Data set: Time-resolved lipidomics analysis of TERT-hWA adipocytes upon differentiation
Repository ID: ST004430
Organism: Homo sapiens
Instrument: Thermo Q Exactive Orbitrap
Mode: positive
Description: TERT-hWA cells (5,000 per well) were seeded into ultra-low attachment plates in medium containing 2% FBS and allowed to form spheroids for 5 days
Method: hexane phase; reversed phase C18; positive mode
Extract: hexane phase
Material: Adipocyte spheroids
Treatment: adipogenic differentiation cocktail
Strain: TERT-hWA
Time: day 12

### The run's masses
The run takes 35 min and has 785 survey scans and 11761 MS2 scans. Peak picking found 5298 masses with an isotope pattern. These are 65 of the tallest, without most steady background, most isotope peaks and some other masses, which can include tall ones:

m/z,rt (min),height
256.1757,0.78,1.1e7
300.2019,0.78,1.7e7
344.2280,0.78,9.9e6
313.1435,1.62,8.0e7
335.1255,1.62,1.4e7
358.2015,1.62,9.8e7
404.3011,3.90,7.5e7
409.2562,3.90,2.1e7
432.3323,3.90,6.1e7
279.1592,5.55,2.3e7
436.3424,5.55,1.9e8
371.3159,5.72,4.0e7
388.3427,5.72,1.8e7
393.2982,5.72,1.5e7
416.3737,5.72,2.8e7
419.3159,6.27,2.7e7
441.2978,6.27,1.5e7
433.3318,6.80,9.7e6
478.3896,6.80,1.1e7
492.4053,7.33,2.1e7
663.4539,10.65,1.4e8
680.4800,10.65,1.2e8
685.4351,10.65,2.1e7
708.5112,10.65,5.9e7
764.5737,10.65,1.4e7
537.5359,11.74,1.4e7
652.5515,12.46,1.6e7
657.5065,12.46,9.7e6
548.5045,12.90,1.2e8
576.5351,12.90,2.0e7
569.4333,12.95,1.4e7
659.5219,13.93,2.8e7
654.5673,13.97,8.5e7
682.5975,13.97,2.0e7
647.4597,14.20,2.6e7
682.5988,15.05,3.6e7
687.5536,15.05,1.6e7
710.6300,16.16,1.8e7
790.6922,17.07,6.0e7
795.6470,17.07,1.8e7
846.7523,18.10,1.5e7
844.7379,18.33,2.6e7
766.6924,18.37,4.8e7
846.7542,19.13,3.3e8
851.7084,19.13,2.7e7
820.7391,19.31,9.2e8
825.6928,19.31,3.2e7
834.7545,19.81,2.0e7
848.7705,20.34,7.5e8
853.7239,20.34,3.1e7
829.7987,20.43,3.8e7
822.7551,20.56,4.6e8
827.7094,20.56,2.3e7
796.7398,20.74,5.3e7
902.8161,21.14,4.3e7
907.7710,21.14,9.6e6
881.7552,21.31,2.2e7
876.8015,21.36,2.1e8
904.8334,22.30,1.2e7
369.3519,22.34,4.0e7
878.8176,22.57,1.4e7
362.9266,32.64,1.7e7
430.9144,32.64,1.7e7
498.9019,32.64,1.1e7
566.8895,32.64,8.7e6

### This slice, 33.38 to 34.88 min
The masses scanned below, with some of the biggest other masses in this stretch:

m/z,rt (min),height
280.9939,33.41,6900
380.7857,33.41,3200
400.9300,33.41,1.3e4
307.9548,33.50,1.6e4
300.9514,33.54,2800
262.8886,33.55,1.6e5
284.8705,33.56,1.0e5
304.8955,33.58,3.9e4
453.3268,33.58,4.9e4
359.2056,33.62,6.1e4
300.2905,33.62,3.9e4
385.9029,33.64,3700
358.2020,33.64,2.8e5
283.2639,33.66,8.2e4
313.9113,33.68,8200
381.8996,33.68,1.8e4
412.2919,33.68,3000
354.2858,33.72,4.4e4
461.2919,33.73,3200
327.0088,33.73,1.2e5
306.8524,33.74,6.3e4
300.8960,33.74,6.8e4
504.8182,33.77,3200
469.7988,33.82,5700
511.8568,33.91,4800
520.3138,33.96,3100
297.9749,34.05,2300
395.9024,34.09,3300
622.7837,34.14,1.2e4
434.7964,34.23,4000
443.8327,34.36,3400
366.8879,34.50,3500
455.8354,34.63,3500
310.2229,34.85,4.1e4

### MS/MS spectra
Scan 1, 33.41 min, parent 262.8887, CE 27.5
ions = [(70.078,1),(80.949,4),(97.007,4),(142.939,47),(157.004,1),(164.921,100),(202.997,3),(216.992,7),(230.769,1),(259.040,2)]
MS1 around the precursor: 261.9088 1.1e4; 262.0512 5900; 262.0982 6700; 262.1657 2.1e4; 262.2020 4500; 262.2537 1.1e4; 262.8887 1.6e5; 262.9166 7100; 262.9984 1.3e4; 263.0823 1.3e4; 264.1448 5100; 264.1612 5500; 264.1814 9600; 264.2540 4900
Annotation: Likely inorganic or metal-containing ion. Estimated probability 0.80.

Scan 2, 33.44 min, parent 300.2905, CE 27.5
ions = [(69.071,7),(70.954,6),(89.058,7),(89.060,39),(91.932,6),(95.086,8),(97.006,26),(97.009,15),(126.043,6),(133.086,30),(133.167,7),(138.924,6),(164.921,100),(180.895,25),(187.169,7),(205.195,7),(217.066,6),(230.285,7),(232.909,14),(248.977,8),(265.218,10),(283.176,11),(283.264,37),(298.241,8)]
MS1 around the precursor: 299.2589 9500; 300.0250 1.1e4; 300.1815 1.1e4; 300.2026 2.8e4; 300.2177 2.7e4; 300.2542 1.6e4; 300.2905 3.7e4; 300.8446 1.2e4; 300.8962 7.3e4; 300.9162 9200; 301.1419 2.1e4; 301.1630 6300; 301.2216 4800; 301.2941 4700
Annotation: Best ion formula, uncertain: C18H38NO2+. Some main peaks are unassigned, so the spectrum may be mixed. The spectrum may be mixed.

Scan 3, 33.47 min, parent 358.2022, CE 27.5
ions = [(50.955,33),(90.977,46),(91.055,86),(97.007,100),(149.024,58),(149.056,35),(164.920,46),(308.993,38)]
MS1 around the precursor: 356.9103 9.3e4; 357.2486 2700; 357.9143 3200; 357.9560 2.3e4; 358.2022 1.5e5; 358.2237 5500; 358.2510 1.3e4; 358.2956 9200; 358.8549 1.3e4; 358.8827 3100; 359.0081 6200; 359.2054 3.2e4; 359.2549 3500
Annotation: Best ion formula, uncertain: C21H28NO4+. Some main peaks are unassigned, so the spectrum may be mixed.

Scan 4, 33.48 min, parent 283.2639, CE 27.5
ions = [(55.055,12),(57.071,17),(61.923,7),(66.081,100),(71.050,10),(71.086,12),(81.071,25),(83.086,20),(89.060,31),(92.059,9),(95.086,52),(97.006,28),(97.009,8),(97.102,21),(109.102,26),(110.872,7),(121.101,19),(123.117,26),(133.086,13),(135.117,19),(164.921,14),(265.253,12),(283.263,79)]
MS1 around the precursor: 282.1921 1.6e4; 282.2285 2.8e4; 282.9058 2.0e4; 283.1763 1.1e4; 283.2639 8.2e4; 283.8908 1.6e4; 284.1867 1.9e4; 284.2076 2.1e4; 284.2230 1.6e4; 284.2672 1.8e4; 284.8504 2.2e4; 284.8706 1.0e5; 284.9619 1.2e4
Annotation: C18H35O2+; most likely C18H34O2 as [M+H]+. No structure assigned. Estimated probability 0.84.
Annotated peaks:
55.055 C4H7+
57.071 C4H9+
71.050 C4H7O+
71.086 C5H11+
81.071 C6H9+
83.086 C6H11+
95.086 C7H11+
97.102 C7H13+
109.102 C8H13+
121.101 C9H13+
123.117 C9H15+
135.117 C10H15+
265.253 C18H33O+ loss of H2O
283.263 C18H35O2+ (precursor)

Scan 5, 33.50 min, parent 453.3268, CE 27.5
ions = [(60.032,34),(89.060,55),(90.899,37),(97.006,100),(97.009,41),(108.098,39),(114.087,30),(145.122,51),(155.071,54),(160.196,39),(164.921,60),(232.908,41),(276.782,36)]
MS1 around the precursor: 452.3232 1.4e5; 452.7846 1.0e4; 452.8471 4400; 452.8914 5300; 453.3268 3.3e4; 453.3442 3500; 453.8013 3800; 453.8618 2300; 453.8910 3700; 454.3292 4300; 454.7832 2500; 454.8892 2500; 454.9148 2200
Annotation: Best ion formula, uncertain: C22H46NO8+. The selected precursor is its M+1 isotope peak.

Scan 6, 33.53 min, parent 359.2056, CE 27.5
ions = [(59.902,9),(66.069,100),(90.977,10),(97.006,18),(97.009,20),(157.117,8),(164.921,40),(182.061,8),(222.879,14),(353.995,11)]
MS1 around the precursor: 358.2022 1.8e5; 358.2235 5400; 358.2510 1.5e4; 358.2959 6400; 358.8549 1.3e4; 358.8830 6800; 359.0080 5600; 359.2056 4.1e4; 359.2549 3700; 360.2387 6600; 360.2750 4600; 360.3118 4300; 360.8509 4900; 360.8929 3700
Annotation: Best ion formula, uncertain: C21H28NO4+. The selected precursor is its M+1 isotope peak.

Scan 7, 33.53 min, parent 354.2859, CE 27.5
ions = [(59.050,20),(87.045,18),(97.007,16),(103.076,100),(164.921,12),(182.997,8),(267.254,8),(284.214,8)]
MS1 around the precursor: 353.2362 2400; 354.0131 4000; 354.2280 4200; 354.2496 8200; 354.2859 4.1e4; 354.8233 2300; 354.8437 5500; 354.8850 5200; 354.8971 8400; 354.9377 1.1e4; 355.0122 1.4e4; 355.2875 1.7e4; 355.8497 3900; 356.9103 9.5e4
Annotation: Tentatively CCCCOCCOCCOCOCCOCCOCCCC (C17H36O6, [M+NH4]+). This scan alone may not settle the call. Estimated probability 0.56.
Candidates for C17H36O6 [M+NH4]+, with the chance of each:
CCCCOCCOCCOCOCCOCCOCCCC 56%
other 44%
Annotated peaks:
59.050 C3H7O+
87.045 C4H7O2+
103.076 C5H11O2+

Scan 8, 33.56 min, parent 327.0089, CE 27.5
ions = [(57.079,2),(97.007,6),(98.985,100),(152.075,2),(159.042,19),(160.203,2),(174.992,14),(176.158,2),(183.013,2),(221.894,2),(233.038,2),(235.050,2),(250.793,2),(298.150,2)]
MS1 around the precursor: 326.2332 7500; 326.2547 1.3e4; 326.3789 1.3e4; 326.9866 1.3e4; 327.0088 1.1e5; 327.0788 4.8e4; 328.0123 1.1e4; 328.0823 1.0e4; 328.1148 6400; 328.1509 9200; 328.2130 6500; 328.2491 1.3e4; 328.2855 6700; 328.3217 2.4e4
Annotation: Best ion formula, uncertain: C9H19Cl3O4P+.

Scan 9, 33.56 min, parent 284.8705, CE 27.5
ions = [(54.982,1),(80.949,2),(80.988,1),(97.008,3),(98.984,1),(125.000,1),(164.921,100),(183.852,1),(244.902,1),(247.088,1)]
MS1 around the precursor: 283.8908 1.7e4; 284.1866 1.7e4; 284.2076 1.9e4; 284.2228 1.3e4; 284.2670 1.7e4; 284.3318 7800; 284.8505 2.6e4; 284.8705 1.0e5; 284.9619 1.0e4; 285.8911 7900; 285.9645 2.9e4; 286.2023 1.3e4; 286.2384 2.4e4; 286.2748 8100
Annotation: Likely inorganic or metal-containing ion. Estimated probability 0.80.

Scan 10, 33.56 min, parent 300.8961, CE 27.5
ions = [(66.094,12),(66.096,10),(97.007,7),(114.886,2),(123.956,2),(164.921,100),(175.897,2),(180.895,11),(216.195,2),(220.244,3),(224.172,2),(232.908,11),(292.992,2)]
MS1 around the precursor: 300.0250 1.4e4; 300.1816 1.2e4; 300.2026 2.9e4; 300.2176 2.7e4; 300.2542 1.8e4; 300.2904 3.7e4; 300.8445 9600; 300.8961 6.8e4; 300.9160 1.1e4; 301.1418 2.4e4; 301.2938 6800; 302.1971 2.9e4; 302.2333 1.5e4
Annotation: Likely inorganic or metal-containing ion. Estimated probability 0.80. The spectrum may be mixed.

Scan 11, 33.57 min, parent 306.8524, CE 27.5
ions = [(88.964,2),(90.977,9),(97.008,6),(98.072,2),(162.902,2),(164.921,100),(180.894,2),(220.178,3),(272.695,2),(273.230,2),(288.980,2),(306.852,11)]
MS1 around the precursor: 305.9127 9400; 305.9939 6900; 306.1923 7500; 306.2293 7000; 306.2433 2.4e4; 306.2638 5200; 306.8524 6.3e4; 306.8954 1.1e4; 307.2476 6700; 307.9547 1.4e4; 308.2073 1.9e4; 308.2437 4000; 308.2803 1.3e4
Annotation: Likely inorganic or metal-containing ion. Estimated probability 0.80.

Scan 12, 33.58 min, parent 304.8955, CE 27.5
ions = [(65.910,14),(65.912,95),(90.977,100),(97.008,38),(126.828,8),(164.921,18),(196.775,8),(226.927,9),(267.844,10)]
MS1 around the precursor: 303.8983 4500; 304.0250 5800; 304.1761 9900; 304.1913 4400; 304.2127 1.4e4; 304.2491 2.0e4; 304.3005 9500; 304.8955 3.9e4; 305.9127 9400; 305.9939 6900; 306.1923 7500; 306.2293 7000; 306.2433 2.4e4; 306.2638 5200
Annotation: Likely inorganic or metal-containing ion. Estimated probability 0.80.

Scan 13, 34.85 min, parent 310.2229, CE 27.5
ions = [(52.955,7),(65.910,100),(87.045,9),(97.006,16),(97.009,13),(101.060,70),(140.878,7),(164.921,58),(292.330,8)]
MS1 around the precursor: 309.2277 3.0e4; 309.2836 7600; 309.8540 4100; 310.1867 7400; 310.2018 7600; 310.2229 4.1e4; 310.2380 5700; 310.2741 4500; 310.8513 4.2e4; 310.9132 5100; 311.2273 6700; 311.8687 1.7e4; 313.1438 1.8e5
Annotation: Fragments with one fitting formula: 101.060 C5H9O2+, 87.045 C4H7O2+. No confident formula. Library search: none.

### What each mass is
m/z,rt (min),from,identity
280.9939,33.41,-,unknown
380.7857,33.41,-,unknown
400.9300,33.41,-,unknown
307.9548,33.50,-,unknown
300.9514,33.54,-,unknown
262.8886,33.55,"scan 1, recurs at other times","probably an inorganic or metal-containing ion (perhaps background, or a peak's tail)"
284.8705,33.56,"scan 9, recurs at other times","probably an inorganic or metal-containing ion (perhaps background, or a peak's tail)"
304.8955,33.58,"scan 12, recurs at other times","probably an inorganic or metal-containing ion (perhaps background, or a peak's tail)"
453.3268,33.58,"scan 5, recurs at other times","perhaps an isotope peak of C22H46NO8+ (perhaps background, or a peak's tail)"
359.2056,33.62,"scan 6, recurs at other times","perhaps an isotope peak of C21H28NO4+ (perhaps background, or a peak's tail)"
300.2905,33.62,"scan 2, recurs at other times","tentatively C18H38NO2+ (the spectrum may be mixed) (perhaps background, or a peak's tail)"
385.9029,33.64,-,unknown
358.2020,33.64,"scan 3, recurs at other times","tentatively C21H28NO4+ (the spectrum may be mixed) (perhaps background, or a peak's tail)"
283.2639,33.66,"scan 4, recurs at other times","probably C18H34O2 [M+H]+ (perhaps background, or a peak's tail)"
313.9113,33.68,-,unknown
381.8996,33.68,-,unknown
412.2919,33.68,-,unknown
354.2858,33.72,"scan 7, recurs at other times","tentatively CCCCOCCOCCOCOCCOCCOCCCC, C17H36O6 [M+NH4]+, usually a lab contaminant (perhaps background, or a peak's tail)"
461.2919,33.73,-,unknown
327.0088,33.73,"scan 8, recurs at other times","tentatively C9H19Cl3O4P+ (perhaps background, or a peak's tail)"
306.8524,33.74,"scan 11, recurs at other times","probably an inorganic or metal-containing ion (perhaps background, or a peak's tail)"
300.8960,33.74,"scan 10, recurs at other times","probably an inorganic or metal-containing ion (perhaps background, or a peak's tail)"
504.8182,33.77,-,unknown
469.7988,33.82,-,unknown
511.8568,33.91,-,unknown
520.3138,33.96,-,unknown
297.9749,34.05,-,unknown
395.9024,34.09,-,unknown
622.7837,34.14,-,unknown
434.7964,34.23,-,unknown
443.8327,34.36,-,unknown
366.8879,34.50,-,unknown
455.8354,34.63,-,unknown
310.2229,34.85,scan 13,unknown